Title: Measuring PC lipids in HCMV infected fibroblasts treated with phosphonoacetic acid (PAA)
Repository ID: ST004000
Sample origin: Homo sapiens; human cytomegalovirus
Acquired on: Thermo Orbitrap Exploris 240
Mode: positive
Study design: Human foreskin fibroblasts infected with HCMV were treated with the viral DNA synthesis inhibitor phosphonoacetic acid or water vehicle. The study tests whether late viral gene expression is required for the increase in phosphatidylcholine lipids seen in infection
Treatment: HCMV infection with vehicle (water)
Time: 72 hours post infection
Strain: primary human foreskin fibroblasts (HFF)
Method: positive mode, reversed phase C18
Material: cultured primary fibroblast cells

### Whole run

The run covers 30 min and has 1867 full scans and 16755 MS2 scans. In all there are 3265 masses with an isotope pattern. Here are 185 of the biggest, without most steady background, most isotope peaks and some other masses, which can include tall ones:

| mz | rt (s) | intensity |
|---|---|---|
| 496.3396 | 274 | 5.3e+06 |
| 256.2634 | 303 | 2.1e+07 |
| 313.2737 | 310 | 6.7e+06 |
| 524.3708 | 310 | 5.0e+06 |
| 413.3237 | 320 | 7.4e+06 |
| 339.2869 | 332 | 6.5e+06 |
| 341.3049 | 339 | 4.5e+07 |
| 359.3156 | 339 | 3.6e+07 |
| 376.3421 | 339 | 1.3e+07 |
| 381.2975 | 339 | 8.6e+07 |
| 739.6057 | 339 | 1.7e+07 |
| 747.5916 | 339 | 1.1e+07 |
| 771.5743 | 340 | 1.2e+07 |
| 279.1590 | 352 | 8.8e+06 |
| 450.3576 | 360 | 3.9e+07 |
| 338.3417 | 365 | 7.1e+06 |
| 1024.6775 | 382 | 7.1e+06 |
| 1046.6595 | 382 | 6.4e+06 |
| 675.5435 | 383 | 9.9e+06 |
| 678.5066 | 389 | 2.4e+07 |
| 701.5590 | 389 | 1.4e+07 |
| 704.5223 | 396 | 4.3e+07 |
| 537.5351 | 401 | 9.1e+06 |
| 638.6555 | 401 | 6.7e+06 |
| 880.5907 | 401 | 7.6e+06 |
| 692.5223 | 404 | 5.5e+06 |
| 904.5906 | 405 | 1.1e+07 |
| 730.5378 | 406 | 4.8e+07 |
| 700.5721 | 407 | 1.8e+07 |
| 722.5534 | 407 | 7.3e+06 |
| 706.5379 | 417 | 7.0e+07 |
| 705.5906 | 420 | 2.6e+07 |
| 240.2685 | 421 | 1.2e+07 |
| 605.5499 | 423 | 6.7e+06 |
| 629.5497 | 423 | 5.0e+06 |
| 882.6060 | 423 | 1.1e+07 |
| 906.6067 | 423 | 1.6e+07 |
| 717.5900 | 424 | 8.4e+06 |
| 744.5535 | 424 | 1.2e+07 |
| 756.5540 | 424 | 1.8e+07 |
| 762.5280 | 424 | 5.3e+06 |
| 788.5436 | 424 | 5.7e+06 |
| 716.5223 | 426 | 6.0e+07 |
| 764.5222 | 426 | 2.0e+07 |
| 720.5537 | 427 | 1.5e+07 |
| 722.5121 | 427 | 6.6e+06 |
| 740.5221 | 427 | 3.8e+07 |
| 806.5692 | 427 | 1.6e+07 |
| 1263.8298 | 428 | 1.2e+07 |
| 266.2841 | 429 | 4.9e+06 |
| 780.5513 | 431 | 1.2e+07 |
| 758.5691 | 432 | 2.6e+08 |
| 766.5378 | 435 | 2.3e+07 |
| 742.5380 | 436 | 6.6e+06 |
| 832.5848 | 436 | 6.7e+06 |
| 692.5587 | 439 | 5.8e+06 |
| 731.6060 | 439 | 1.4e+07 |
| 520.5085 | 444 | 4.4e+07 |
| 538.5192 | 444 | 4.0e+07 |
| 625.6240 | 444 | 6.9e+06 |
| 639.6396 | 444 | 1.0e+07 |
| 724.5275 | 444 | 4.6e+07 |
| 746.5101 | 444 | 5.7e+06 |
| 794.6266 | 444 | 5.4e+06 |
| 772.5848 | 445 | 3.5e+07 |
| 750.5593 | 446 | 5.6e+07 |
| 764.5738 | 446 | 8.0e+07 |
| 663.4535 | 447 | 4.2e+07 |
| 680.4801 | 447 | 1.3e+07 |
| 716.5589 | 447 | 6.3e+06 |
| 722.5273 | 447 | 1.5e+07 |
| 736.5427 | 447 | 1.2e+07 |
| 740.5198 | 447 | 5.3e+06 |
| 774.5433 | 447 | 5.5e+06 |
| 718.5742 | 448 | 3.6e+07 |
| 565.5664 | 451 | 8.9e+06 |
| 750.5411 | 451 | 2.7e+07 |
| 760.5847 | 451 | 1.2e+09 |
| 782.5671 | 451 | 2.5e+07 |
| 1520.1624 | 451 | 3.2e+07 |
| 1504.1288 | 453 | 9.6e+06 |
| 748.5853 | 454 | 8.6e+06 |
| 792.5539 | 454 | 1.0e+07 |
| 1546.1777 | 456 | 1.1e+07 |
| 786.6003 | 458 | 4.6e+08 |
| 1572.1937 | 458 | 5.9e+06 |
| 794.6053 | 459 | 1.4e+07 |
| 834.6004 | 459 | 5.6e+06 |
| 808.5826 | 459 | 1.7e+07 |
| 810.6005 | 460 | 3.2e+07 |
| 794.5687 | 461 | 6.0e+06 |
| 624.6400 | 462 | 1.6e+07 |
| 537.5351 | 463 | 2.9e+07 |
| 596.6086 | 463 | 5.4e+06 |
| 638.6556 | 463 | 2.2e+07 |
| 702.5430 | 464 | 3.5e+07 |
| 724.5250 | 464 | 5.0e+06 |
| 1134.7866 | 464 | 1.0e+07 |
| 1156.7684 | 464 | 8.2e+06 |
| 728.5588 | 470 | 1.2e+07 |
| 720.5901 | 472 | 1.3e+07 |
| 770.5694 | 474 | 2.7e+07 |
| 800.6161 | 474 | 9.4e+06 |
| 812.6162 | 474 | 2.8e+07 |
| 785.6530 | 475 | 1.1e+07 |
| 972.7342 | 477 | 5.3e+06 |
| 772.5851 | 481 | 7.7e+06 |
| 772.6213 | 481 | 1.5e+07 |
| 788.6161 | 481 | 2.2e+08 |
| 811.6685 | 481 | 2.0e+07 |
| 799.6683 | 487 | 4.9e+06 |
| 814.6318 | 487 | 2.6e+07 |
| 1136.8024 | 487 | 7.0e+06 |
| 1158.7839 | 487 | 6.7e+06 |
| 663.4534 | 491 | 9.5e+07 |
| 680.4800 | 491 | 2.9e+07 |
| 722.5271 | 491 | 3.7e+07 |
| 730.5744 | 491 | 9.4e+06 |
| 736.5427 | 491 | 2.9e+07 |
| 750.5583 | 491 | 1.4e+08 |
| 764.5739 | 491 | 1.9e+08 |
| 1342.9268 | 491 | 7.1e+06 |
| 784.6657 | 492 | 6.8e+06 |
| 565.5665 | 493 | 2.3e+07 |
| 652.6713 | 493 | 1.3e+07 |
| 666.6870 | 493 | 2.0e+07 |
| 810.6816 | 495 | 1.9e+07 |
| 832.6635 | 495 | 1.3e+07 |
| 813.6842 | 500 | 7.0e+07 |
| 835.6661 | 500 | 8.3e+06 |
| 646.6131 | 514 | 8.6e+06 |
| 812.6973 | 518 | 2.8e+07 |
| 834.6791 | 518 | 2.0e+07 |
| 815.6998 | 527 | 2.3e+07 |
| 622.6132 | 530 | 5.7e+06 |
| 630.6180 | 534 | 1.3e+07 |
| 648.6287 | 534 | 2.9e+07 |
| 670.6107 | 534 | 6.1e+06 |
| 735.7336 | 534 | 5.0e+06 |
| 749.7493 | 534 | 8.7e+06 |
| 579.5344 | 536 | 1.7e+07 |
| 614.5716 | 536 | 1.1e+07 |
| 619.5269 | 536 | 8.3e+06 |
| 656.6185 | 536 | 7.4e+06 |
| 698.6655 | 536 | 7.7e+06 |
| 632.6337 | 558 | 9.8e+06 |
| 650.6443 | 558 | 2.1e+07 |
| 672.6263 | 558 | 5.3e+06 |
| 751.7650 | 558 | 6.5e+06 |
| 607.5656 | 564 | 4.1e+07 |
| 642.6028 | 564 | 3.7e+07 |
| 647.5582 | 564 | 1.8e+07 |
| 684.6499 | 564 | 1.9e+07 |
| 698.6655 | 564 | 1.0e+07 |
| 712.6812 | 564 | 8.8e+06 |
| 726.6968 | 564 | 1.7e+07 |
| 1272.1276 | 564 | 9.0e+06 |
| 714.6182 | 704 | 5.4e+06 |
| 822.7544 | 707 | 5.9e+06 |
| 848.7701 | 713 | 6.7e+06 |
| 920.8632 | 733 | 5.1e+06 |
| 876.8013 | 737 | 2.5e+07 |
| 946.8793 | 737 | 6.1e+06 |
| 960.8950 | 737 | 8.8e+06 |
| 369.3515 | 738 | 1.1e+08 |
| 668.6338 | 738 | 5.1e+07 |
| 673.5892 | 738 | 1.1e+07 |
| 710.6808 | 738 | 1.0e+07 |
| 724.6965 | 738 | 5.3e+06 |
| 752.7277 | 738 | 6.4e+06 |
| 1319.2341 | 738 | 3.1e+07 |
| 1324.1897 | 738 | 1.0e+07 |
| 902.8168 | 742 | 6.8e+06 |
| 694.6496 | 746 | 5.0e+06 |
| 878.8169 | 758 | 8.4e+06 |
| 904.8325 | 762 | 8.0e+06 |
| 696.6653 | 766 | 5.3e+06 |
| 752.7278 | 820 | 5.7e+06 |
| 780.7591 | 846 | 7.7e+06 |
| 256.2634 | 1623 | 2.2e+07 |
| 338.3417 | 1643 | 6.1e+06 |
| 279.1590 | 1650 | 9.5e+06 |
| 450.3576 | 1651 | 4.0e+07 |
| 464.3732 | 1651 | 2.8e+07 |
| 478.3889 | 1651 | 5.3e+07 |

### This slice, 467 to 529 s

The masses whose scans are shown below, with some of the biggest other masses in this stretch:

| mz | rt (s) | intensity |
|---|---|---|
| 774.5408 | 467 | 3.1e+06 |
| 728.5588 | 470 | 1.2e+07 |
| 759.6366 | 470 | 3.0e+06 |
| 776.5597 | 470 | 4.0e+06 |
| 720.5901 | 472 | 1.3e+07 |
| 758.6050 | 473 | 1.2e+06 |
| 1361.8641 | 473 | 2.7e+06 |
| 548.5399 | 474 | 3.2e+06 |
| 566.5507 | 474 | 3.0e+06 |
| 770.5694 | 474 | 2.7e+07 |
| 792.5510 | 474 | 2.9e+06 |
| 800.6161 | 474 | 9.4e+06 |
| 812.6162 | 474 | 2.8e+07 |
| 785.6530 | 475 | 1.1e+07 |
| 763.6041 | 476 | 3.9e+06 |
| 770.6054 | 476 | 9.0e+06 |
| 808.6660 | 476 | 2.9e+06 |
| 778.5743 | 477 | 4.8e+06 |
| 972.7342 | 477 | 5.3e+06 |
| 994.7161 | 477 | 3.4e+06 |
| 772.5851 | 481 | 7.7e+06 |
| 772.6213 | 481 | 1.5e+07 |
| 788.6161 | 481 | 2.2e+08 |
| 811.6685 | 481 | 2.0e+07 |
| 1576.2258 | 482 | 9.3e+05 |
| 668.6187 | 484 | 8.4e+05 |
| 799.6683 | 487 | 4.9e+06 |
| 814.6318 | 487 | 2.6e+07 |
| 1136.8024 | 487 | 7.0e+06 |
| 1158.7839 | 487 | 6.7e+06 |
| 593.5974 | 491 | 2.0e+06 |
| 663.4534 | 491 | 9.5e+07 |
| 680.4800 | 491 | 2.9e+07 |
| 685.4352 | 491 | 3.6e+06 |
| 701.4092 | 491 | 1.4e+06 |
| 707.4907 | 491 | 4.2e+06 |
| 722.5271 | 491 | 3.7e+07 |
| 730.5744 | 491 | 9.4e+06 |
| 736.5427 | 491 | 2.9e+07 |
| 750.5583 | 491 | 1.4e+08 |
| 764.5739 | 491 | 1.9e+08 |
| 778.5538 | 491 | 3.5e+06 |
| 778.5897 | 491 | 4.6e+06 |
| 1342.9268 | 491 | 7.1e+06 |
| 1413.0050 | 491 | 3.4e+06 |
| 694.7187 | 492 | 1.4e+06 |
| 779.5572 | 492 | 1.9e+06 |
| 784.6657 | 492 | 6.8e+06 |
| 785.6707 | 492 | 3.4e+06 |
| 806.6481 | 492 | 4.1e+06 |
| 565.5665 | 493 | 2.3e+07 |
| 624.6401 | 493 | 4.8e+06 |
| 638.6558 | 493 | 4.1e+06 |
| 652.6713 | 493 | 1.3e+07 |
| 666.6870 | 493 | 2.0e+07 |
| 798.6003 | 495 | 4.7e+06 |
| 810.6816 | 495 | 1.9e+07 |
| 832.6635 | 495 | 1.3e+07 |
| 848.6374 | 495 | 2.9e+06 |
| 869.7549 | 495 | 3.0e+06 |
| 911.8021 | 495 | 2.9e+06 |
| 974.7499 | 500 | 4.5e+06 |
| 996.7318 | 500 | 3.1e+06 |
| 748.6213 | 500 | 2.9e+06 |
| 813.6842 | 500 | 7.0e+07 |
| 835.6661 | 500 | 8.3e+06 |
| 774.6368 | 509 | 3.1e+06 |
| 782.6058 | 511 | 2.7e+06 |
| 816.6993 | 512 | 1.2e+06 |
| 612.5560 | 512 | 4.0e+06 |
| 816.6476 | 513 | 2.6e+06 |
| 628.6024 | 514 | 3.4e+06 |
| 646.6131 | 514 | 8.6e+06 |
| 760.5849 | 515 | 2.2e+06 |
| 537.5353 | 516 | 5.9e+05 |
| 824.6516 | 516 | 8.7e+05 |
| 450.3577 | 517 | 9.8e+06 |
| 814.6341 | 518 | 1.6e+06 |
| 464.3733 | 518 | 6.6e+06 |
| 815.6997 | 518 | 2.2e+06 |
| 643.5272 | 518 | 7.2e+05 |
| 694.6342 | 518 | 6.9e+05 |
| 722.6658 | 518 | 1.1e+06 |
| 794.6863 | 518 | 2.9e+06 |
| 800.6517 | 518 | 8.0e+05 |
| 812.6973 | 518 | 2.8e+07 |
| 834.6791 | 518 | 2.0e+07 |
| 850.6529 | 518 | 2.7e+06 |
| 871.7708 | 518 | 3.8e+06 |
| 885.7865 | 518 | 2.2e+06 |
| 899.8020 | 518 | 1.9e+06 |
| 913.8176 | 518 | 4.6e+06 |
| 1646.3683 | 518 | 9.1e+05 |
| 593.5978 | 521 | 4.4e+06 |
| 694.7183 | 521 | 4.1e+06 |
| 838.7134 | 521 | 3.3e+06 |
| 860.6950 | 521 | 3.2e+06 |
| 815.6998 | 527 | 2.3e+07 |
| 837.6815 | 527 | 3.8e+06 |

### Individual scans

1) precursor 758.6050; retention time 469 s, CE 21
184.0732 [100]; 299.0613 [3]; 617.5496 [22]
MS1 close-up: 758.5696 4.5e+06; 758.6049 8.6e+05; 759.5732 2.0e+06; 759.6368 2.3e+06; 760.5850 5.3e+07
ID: Likely formula C43H84NO7P ([M+H]+, ion C43H85NO7P+). Estimated probability 0.92. Likely class: Glycerophospholipids.
Assigned peaks: 184.0732 C5H15NO4P+ | 617.5496 C40H73O4+

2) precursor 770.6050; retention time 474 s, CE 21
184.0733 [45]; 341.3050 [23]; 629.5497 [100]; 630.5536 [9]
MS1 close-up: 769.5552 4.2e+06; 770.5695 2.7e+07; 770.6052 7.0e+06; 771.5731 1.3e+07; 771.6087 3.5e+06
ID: Likely formula C44H84NO7P ([M+H]+, ion C44H85NO7P+). Estimated probability 0.78. The spectrum may be mixed.
Assigned peaks: 184.0733 C5H15NO4P+ | 341.3050 C21H41O3+ | 629.5497 C41H73O4+

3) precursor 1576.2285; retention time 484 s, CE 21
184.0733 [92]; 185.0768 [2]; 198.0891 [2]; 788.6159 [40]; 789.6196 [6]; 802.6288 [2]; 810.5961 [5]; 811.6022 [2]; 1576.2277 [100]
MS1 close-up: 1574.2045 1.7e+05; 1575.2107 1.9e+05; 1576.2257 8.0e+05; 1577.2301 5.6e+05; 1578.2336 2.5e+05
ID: Probably PC 36:1, C44H86NO8P, as [2M+H]+. Another ion of the same compound would help confirm this. Estimated probability 0.88.
Assigned peaks: 184.0733 C5H15NO4P+ | 1576.2277 C88H173N2O16P2+ (precursor)

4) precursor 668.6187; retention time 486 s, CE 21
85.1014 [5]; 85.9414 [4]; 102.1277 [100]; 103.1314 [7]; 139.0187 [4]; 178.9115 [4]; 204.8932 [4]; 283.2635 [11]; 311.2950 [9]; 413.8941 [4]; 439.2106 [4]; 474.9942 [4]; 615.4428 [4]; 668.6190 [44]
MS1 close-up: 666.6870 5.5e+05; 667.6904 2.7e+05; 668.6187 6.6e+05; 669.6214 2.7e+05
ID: Candidate ion formulas, none certain: C41H82NO5+ 0.89. Assuming C41H82NO5+: fragments: 311.2950 C20H39O2+, 283.2635 C18H35O2+, 85.1014 C6H13+. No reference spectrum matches.

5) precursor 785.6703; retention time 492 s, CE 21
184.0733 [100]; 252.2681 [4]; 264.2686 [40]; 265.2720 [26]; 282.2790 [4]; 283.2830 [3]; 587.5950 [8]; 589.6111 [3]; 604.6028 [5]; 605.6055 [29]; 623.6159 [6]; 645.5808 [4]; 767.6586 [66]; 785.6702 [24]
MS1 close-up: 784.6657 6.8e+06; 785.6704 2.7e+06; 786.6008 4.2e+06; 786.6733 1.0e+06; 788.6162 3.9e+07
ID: Mass differences fit H2O to 767.6586, C6H12O6 to 605.6055. No confident formula. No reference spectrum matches.

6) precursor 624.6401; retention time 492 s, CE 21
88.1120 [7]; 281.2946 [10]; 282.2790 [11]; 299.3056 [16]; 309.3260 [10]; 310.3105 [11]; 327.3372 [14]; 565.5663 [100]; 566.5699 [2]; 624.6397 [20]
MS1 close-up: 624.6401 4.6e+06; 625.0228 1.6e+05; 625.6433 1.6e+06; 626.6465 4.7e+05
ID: Mass differences fit C3H9N to 565.5663. Candidate ion formulas, none certain: C39H82N3O2+ 0.74. Assuming C39H82N3O2+: fragment formulas: 565.5663 C36H73N2O2+, 327.3372 C20H43N2O+, 310.3105 C20H40NO+, 309.3260 C20H41N2+, 299.3056 C18H39N2O+, 282.2790 C18H36NO+, 281.2946 C18H37N2+, 88.1120 C5H14N+. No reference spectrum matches.

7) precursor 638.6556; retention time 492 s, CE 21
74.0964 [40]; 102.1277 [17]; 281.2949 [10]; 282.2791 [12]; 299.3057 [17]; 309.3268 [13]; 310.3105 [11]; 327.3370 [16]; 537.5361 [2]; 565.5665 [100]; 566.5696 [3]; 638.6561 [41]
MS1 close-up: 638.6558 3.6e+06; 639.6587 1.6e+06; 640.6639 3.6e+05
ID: Candidate ion formulas, none certain: C40H84N3O2+ 0.65. Assuming C40H84N3O2+: fragment formulas: 565.5665 C36H73N2O2+, 327.3370 C20H43N2O+, 310.3105 C20H40NO+, 309.3268 C20H41N2+, 299.3057 C18H39N2O+, 282.2791 C18H36NO+, 281.2949 C18H37N2+, 102.1277 C6H16N+, 74.0964 C4H12N+. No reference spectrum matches.

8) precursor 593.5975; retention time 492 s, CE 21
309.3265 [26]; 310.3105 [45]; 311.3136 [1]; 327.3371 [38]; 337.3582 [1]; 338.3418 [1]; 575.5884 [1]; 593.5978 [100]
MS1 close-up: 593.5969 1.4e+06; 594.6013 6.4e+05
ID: [M+H]+ of C38H76N2O2; a weak lead is CCCCCCCCCCCCCCCCCC(=O)NCCNC(=O)CCCCCCCCCCCCCCCCC or something close to it. Estimated probability 0.52. Likely class: Fatty Acyls.
Assigned peaks: 309.3265 C20H41N2+ | 310.3105 C20H40NO+ | 327.3371 C20H43N2O+ | 593.5978 C38H77N2O2+ (precursor)
Candidates for C38H76N2O2 [M+H]+, with the chance of each: CCCCCCCCCCCCCCCCCC(=O)NCCNC(=O)CCCCCCCCCCCCCCCCC 0.44 | other 0.56

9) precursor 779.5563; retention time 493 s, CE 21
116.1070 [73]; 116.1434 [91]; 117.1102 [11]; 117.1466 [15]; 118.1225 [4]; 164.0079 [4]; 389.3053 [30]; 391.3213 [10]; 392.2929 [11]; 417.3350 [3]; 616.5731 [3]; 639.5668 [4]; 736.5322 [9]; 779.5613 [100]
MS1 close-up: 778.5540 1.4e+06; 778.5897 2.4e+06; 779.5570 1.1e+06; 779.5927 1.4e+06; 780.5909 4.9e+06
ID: No confident formula. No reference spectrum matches. The spectrum may be mixed.

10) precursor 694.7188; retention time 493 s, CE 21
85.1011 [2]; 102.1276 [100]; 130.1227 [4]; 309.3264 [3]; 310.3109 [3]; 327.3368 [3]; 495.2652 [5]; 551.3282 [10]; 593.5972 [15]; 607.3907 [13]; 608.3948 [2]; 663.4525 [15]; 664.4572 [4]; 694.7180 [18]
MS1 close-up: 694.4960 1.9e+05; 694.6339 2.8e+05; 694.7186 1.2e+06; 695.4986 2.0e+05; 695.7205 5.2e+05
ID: Candidate ion formulas, none certain: C44H92N3O2+ 0.29. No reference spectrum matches.

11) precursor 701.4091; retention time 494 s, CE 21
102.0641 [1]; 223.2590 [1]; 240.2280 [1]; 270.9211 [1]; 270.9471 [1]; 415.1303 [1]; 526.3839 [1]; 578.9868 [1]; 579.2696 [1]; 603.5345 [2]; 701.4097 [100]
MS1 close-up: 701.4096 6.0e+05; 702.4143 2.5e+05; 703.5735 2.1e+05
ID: Ion formula C42H63KO4P+; adduct and structure open. Another ion of the same compound would help confirm this.

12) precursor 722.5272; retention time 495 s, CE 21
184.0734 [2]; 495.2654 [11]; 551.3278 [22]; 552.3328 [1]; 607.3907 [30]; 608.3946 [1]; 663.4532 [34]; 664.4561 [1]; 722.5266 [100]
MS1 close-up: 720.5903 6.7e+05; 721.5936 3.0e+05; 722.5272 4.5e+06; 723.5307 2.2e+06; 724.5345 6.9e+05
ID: Mass differences fit C3H9N to 663.4532. Candidate ion formulas, none certain: C45H73NO4P+ 0.39. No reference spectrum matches.

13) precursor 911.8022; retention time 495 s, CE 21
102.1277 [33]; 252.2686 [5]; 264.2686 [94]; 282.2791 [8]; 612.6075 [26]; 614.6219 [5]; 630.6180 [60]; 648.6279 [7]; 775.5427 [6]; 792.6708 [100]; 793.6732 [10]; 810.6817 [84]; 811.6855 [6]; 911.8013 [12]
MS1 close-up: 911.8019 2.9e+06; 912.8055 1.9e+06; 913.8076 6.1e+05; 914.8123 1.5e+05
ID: Best ion formula, uncertain: C54H107N2O8+. Estimated probability 0.90.
Assigned peaks: 102.1277 C6H16N+ | 252.2686 C17H34N+ | 264.2686 C18H34N+ | 282.2791 C18H36NO+ | 614.6219 C42H80NO+ | 630.6180 C42H80NO2+ | 648.6279 C42H82NO3+ | 810.6817 C48H92NO8+ | 911.8013 C54H107N2O8+ (precursor)

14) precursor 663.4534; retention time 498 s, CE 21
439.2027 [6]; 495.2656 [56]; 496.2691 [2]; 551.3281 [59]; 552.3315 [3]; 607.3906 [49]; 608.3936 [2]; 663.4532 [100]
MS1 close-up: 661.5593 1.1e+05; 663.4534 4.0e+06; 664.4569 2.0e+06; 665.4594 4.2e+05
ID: Elutes with scan 11, and together they fit one molecule, C42H63O4P, as [M+K]+ there and [M+H]+ here. Likely Tris(2,4-di-tert-butylphenyl)phosphate, CC(C)(C)c1ccc(OP(=O)(Oc2ccc(C(C)(C)C)cc2C(C)(C)C)Oc2ccc(C(C)(C)C)cc2C(C)(C)C)c(C(C)(C)C)c1 (C42H63O4P, [M+H]+). Estimated probability 0.81. Likely class: Organic phosphoric acids and derivatives.
Assigned peaks: 439.2027 C26H32O4P+ | 495.2656 C30H40O4P+ | 551.3281 C34H48O4P+ | 607.3906 C38H56O4P+ loss of C4H8 | 663.4532 C42H64O4P+ (precursor)
Candidates for C42H63O4P [M+H]+, with the chance of each: Tris(2,4-di-tert-butylphenyl)phosphate, CC(C)(C)c1ccc(OP(=O)(Oc2ccc(C(C)(C)C)cc2C(C)(C)C)Oc2ccc(C(C)(C)C)cc2C(C)(C)C)c(C(C)(C)C)c1 0.81 | other 0.19

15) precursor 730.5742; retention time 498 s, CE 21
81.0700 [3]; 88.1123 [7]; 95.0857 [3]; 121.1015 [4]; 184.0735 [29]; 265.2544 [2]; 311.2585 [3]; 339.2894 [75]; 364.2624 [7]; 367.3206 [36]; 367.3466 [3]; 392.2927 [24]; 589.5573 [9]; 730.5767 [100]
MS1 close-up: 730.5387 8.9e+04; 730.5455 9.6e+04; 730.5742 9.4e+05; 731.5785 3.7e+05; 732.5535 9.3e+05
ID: Ion formula C41H81NO7P+; adduct and structure open. Estimated probability 0.99. Likely class: Glycerophospholipids.
Assigned peaks: 81.0700 C6H9+ | 88.1123 C5H14N+ | 95.0857 C7H11+ | 121.1015 C9H13+ | 184.0735 C5H15NO4P+ | 311.2585 C19H35O3+ | 339.2894 C21H39O3+ | 364.2624 C25H34NO+ | 367.3206 C23H43O3+ | 392.2927 C20H43NO4P+ | 730.5767 C41H81NO7P+ (precursor)

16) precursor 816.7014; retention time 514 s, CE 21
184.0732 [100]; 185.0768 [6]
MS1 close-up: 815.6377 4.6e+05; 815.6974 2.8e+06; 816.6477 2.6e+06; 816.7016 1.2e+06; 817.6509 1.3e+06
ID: Probably SM 42:1;O2, C47H95N2O6P, as [M+H]+. The selected precursor is its M+1 isotope peak. Estimated probability 0.86. The spectrum may be mixed.

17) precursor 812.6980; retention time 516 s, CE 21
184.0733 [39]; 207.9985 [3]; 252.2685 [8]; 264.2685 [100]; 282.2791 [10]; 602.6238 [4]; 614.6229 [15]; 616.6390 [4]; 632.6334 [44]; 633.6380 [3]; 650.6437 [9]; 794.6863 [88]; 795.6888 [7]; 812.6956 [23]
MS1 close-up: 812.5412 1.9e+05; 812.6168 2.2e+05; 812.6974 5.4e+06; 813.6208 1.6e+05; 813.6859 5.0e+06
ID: Level 3: HexCer 18:1;O2/24:0 | C48H93NO8 | [M+H]+.
Assigned peaks: 252.2685 C17H34N+ | 264.2685 C18H34N+ | 282.2791 C18H36NO+ | 614.6229 C42H80NO+ | 616.6390 C42H82NO+ | 632.6334 C42H82NO2+ | 650.6437 C42H84NO3+ | 794.6863 C48H92NO7+ loss of H2O | 812.6956 C48H94NO8+ (precursor)

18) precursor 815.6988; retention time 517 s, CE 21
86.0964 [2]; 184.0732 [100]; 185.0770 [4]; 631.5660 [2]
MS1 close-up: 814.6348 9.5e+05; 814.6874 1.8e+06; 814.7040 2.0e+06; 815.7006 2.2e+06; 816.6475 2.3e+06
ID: Fragments are those of a sphingomyelin. Mass fits SM 42:1;O2, C47H95N2O6P, as [M+H]+.
Assigned peaks: 184.0732 C5H15NO4P+

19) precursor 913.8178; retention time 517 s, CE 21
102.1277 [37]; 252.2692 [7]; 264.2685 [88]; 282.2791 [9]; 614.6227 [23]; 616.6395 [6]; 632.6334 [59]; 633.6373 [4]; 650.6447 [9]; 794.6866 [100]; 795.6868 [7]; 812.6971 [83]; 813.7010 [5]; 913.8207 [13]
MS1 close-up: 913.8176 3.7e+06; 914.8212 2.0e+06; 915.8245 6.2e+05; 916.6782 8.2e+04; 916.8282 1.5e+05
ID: Best ion formula, uncertain: C54H109N2O8+. Estimated probability 0.81.
Assigned peaks: 102.1277 C6H16N+ | 252.2692 C17H34N+ | 264.2685 C18H34N+ | 282.2791 C18H36NO+ | 616.6395 C42H82NO+ | 632.6334 C42H82NO2+ | 650.6447 C42H84NO3+ | 812.6971 C48H94NO8+ | 913.8207 C54H109N2O8+ (precursor)

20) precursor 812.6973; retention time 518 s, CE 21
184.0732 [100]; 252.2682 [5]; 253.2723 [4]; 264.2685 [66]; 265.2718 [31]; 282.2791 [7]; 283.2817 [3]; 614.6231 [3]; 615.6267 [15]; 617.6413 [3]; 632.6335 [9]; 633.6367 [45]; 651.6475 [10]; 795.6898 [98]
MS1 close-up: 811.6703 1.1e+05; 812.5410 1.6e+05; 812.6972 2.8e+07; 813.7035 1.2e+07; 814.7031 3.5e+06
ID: Lipid: HexCer 18:1;O2/24:0 (C48H93NO8, [M+H]+).
Assigned peaks: 252.2682 C17H34N+ | 264.2685 C18H34N+ | 282.2791 C18H36NO+ | 632.6335 C42H82NO2+

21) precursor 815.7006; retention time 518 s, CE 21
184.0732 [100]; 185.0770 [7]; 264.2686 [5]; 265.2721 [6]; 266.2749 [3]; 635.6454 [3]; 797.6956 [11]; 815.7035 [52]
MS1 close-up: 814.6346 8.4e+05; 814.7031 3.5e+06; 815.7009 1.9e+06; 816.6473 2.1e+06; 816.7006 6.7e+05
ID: Level 3: SM 42:1;O2 | C47H95N2O6P | [M+H]+.
Assigned peaks: 184.0732 C5H15NO4P+ | 264.2686 C18H34N+ | 815.7035 C47H96N2O6P+ (precursor)

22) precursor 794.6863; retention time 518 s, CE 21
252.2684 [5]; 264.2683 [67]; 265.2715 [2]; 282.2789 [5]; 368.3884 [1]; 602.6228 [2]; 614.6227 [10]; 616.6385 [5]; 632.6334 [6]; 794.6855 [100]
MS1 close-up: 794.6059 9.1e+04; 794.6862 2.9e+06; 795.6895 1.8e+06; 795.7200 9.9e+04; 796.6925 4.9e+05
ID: Appears at about the same time as scan 17, and together they fit one molecule, C48H93NO8, as [M+H]+ there and [M+H-H2O]+ here. So this ion is probably C48H92NO7+.
Assigned peaks: 252.2684 C17H34N+ | 264.2683 C18H34N+ | 282.2789 C18H36NO+ | 614.6227 C42H80NO+ | 616.6385 C42H82NO+ | 632.6334 C42H82NO2+ | 794.6855 C48H92NO7+ (precursor)

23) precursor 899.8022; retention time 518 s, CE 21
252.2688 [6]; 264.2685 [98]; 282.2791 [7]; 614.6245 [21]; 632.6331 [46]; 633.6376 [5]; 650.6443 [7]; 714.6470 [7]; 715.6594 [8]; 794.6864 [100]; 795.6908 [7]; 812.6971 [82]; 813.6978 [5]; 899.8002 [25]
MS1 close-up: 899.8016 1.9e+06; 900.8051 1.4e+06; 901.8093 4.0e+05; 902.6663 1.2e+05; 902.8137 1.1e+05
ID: Best ion formula, uncertain: C53H107N2O8+. Estimated probability 0.60.
Assigned peaks: 252.2688 C17H34N+ | 264.2685 C18H34N+ | 282.2791 C18H36NO+ | 632.6331 C42H82NO2+ | 650.6443 C42H84NO3+ | 812.6971 C48H94NO8+ loss of C5H13N | 899.8002 C53H107N2O8+ (precursor)

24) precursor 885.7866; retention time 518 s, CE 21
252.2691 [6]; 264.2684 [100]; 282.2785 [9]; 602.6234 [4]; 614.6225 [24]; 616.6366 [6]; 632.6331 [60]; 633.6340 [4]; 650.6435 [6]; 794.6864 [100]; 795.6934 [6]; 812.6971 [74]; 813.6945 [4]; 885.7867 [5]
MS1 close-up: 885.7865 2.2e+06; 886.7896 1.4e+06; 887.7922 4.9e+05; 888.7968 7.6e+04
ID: [M+NH4]+ of HexCer 46:1;O2, C52H101NO8. Estimated probability 0.90.
Assigned peaks: 252.2691 C17H34N+ | 264.2684 C18H34N+ | 282.2785 C18H36NO+ | 632.6331 C42H82NO2+ | 650.6435 C42H84NO3+ | 812.6971 C48H94NO8+ loss of C4H11N | 813.6945 C47H93N2O8+ loss of C5H12 | 885.7867 C52H105N2O8+ (precursor)

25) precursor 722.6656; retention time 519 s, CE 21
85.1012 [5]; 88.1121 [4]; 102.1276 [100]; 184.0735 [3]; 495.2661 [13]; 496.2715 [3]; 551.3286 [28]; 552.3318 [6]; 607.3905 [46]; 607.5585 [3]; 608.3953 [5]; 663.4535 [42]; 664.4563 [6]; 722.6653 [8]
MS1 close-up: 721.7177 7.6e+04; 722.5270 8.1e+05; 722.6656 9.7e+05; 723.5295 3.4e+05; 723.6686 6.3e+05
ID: No confident formula. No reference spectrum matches.

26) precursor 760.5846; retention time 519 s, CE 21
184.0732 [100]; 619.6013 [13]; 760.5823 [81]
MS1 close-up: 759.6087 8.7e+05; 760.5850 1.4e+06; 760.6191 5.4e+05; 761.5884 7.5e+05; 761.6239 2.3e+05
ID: phosphatidylcholine; PC 34:1; C42H82NO8P; [M+H]+.
Assigned peaks: 184.0732 C5H15NO4P+ | 619.6013 C41H79O3+ | 760.5823 C42H83NO8P+ (precursor)

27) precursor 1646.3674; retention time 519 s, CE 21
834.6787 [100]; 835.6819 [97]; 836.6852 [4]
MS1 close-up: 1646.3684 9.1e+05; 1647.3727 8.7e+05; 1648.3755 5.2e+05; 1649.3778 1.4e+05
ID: Comes out with scan 17, and the two masses fit one molecule, C48H93NO8, as [M+H]+ there and [2M+Na]+ here. The ion is then C96H186N2NaO16+.

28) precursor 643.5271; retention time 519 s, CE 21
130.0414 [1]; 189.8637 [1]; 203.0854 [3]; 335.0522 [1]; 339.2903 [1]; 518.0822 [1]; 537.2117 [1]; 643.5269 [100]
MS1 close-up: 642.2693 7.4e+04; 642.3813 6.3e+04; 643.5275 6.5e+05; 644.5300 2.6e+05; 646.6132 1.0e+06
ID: Ion formula C39H72NaO5+; adduct and structure open. Another ion of the same compound would help confirm this.

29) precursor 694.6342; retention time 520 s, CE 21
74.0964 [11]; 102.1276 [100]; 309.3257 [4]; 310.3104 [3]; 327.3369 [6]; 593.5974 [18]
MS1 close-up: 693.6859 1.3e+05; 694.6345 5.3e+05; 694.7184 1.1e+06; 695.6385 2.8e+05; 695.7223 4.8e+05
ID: Best ion formula, uncertain: C43H84NO5+. Estimated probability 0.58. The spectrum may be mixed.
Assigned peaks: 74.0964 C4H12N+ | 102.1276 C6H16N+

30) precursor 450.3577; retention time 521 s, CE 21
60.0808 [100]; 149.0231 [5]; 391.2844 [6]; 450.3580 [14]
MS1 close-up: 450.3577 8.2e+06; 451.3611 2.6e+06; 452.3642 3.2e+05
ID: Ion formula C27H48NO4+; adduct and structure open. Estimated probability 0.97.
Assigned peaks: 60.0808 C3H10N+ | 149.0231 C8H5O3+ | 391.2844 C24H39O4+ loss of C3H9N | 450.3580 C27H48NO4+ (precursor)

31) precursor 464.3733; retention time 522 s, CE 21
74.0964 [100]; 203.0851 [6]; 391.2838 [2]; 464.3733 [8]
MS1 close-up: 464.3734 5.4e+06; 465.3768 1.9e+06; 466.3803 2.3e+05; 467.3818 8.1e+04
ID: Best ion formula, uncertain: C28H50NO4+. Estimated probability 0.78.
Assigned peaks: 74.0964 C4H12N+ | 464.3733 C28H50NO4+ (precursor)

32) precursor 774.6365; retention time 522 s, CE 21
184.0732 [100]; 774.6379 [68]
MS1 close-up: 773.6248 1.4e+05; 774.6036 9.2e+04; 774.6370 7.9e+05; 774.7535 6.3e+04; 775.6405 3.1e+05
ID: Likely formula C44H88NO7P ([M+H]+, ion C44H89NO7P+). Estimated probability 0.95. Likely class: Glycerophospholipids.
Assigned peaks: 184.0732 C5H15NO4P+ | 774.6379 C44H89NO7P+ (precursor)

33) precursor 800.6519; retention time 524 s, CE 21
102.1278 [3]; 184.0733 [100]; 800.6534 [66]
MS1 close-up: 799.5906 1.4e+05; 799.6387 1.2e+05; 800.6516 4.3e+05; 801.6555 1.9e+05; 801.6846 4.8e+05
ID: ether phosphatidylcholine; PC O-38:2; C46H90NO7P; [M+H]+.
Assigned peaks: 184.0733 C5H15NO4P+ | 800.6534 C46H91NO7P+ (precursor)

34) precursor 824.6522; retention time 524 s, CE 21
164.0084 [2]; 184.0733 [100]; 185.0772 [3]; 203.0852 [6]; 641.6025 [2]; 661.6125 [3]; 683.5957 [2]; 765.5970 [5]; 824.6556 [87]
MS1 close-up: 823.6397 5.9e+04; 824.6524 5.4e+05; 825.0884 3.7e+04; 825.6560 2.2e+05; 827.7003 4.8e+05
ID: [M+H]+ of PC O-40:4, C48H90NO7P (rule-based lipid annotation).
Assigned peaks: 184.0733 C5H15NO4P+ | 203.0852 C16H11+ | 824.6556 C48H91NO7P+ (precursor)

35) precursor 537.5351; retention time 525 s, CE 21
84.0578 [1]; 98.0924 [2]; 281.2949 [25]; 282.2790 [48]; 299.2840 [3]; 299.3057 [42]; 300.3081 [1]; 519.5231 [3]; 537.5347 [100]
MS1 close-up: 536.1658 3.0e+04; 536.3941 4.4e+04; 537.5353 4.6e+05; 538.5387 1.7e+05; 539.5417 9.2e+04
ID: Likely formula C34H68N2O2 ([M+H]+, ion C34H69N2O2+). Estimated probability 0.98. Likely class: Fatty Acyls.
Assigned peaks: 281.2949 C18H37N2+ | 282.2790 C18H36NO+ | 299.3057 C18H39N2O+ | 537.5347 C34H69N2O2+ (precursor)
Candidates for C34H68N2O2 [M+H]+, with the chance of each: N-[2-(hexadecanoylamino)ethyl]hexadecanamide, CCCCCCCCCCCCCCCC(=O)NCCNC(=O)CCCCCCCCCCCCCCC 0.58 | other 0.42

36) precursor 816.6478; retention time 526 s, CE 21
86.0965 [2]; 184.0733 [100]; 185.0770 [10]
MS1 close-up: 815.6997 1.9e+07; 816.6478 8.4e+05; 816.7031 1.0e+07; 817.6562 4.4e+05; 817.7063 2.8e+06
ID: Likely formula C46H90NO8P ([M+H]+, ion C46H91NO8P+). Estimated probability 1.00.
Assigned peaks: 184.0733 C5H15NO4P+

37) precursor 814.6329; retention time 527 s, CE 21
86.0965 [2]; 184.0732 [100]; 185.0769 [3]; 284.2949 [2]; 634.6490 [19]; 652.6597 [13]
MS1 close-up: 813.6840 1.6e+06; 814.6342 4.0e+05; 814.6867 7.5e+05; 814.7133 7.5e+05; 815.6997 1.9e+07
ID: Likely formula C46H88NO8P ([M+H]+, ion C46H89NO8P+). Estimated probability 0.96. Likely class: Glycerophospholipids.
Assigned peaks: 184.0732 C5H15NO4P+ | 634.6490 C42H84NO2+ | 652.6597 C42H86NO3+

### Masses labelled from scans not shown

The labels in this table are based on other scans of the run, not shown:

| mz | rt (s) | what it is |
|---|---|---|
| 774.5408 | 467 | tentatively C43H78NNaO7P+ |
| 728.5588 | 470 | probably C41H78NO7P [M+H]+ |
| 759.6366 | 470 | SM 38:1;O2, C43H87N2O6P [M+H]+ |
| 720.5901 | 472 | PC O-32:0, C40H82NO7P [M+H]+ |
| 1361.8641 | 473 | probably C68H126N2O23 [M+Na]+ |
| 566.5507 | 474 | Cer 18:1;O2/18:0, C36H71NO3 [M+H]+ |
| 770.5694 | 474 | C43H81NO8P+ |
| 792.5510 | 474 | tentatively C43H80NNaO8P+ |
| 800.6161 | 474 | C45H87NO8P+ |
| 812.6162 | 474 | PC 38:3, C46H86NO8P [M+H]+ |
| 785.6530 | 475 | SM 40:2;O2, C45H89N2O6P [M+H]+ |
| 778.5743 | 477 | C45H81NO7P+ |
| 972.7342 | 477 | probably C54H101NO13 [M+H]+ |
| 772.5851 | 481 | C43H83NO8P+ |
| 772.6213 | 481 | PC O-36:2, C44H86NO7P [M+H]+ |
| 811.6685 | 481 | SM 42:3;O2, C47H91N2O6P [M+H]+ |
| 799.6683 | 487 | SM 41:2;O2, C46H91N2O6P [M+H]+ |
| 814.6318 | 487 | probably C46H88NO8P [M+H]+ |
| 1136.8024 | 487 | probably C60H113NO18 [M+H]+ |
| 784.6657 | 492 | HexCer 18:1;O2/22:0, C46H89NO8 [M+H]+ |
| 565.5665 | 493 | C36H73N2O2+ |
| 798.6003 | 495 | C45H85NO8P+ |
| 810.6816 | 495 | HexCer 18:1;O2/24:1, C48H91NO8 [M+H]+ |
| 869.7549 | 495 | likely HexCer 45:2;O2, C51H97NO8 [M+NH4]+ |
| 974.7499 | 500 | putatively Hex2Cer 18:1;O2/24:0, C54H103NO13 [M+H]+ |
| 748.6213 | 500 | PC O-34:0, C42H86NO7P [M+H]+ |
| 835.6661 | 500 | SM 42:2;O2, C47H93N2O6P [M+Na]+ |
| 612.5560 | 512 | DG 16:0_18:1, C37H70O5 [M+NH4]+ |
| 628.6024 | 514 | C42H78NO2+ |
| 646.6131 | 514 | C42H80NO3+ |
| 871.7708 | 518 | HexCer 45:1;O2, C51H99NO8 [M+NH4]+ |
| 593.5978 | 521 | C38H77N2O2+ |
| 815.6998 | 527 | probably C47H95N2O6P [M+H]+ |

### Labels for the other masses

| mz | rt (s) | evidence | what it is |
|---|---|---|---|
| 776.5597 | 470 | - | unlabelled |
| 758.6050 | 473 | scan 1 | probably C43H84NO7P [M+H]+ |
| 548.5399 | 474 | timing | probably [M+H-H2O]+ of the molecule that gives 566.5507 (Cer 18:1;O2/18:0) |
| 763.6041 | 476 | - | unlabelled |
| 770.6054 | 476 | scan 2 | probably C44H84NO7P [M+H]+ (the spectrum may be mixed) |
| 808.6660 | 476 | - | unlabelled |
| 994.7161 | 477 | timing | probably [M+Na]+ of the molecule that gives 972.7342 (C54H101NO13) |
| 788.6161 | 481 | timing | probably [M+H]+ of the molecule that gives 1576.2258 (likely PC 36:1) |
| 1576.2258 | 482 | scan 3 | likely PC 36:1, C44H86NO8P [2M+H]+ |
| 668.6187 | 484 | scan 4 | unlabelled |
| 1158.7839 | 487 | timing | probably [M+Na]+ of the molecule that gives 1136.8024 (C60H113NO18) |
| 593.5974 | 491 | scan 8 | tentatively CCCCCCCCCCCCCCCCCC(=O)NCCNC(=O)CCCCCCCCCCCCCCCCC or an isomer, C38H76N2O2 [M+H]+, usually a lab contaminant |
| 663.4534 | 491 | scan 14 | likely Tris(2,4-di-tert-butylphenyl)phosphate, C42H63O4P [M+H]+, usually a lab contaminant |
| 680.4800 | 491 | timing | probably [M+NH4]+ of the molecule that gives 663.4534 (likely Tris(2,4-di-tert-butylphenyl)phosphate), usually a lab contaminant |
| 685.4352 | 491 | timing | probably [M+Na]+ of the molecule that gives 663.4534 (likely Tris(2,4-di-tert-butylphenyl)phosphate), usually a lab contaminant |
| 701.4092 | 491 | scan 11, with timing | probably [M+K]+ of the molecule that gives 663.4534 (likely Tris(2,4-di-tert-butylphenyl)phosphate), usually a lab contaminant |
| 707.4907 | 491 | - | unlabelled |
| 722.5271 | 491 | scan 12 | unlabelled |
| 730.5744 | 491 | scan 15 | C41H81NO7P+ |
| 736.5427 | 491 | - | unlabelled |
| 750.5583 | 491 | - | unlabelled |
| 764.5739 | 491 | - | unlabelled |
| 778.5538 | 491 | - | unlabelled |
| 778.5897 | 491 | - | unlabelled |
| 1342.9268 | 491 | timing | probably [2M+NH4]+ of the molecule that gives 663.4534 (likely Tris(2,4-di-tert-butylphenyl)phosphate), usually a lab contaminant |
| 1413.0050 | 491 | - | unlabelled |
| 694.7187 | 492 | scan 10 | unlabelled |
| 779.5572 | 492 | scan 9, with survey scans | probably an isotope peak of 778.5538 |
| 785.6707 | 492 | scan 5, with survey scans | probably an isotope peak of 784.6657 |
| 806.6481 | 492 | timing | probably [M+Na]+ of the molecule that gives 784.6657 (HexCer 18:1;O2/22:0) |
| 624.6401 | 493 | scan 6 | unlabelled |
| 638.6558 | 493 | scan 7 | unlabelled |
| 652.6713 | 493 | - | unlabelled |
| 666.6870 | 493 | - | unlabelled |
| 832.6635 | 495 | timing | probably [M+Na]+ of the molecule that gives 810.6816 (HexCer 18:1;O2/24:1) |
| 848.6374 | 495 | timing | probably [M+K]+ of the molecule that gives 810.6816 (HexCer 18:1;O2/24:1) |
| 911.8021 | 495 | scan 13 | tentatively C54H107N2O8+ |
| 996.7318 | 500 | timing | probably [M+Na]+ of the molecule that gives 974.7499 (putatively Hex2Cer 18:1;O2/24:0) |
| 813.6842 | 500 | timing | probably [M+H]+ of the molecule that gives 835.6661 (SM 42:2;O2) |
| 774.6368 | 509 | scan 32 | probably C44H88NO7P [M+H]+ |
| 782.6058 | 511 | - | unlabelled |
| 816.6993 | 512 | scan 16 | perhaps an isotope peak of C47H96N2O6P+ |
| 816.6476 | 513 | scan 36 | probably C46H90NO8P [M+H]+ |
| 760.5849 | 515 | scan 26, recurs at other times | PC 34:1, C42H82NO8P [M+H]+ (perhaps background, or a peak's tail) |
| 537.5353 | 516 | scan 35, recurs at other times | probably C34H68N2O2 [M+H]+ (perhaps background, or a peak's tail) |
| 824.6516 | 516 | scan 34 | PC O-40:4, C48H90NO7P [M+H]+ |
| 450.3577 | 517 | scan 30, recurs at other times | C27H48NO4+ (perhaps background, or a peak's tail) |
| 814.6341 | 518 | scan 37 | probably C46H88NO8P [M+H]+ |
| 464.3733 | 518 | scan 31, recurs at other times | tentatively C28H50NO4+ (perhaps background, or a peak's tail) |
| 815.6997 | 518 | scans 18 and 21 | SM 42:1;O2, C47H95N2O6P [M+H]+ |
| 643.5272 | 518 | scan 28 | probably C39H72NaO5+ |
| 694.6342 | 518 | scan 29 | tentatively C43H84NO5+ (the spectrum may be mixed) |
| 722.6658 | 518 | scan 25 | unlabelled |
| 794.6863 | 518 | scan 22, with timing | probably [M+H-H2O]+ of the molecule that gives 812.6973 (HexCer 18:1;O2/24:0) |
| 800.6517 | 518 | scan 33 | PC O-38:2, C46H90NO7P [M+H]+ |
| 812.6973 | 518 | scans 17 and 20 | HexCer 18:1;O2/24:0, C48H93NO8 [M+H]+ |
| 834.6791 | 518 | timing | probably [M+Na]+ of the molecule that gives 812.6973 (HexCer 18:1;O2/24:0) |
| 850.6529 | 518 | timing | probably [M+K]+ of the molecule that gives 812.6973 (HexCer 18:1;O2/24:0) |
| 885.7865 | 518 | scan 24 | HexCer 46:1;O2, C52H101NO8 [M+NH4]+ |
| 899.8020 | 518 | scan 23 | tentatively C53H107N2O8+ |
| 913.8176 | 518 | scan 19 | tentatively C54H109N2O8+ |
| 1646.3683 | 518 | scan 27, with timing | probably [2M+Na]+ of the molecule that gives 812.6973 (HexCer 18:1;O2/24:0) |
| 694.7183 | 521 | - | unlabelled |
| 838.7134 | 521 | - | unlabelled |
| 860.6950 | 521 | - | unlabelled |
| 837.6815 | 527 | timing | probably [M+Na]+ of the molecule that gives 815.6998 (C47H95N2O6P) |

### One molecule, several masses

- At 474 s, 2 masses probably come from one molecule, Cer 18:1;O2/18:0 (C36H71NO3): 566.5507 [M+H]+ and 548.5399 [M+H-H2O]+.
- At 477 s, 2 masses probably come from one molecule, C54H101NO13: 972.7342 [M+H]+ and 994.7161 [M+Na]+.
- At 482 s, 2 masses probably come from one molecule, likely PC 36:1 (C44H86NO8P): 1576.2258 [2M+H]+ and 788.6161 [M+H]+.
- At 487 s, 2 masses probably come from one molecule, C60H113NO18: 1136.8024 [M+H]+ and 1158.7839 [M+Na]+.
- At 491 s, 5 masses probably come from one molecule, likely Tris(2,4-di-tert-butylphenyl)phosphate (C42H63O4P), usually a lab contaminant: 663.4534 [M+H]+, 685.4352 [M+Na]+, 680.4800 [M+NH4]+, 701.4092 [M+K]+ and 1342.9268 [2M+NH4]+.
- At 492 s, 2 masses probably come from one molecule, HexCer 18:1;O2/22:0 (C46H89NO8): 784.6657 [M+H]+ and 806.6481 [M+Na]+.
- At 495 s, 3 masses probably come from one molecule, HexCer 18:1;O2/24:1 (C48H91NO8): 810.6816 [M+H]+, 832.6635 [M+Na]+ and 848.6374 [M+K]+.
- At 500 s, 2 masses probably come from one molecule, putatively Hex2Cer 18:1;O2/24:0 (C54H103NO13): 974.7499 [M+H]+ and 996.7318 [M+Na]+.
- At 500 s, 2 masses probably come from one molecule, SM 42:2;O2 (C47H93N2O6P): 835.6661 [M+Na]+ and 813.6842 [M+H]+.
- At 518 s, 5 masses probably come from one molecule, HexCer 18:1;O2/24:0 (C48H93NO8): 812.6973 [M+H]+, 834.6791 [M+Na]+, 850.6529 [M+K]+, 794.6863 [M+H-H2O]+ and 1646.3683 [2M+Na]+.
- At 527 s, 2 masses probably come from one molecule, C47H95N2O6P: 815.6998 [M+H]+ and 837.6815 [M+Na]+.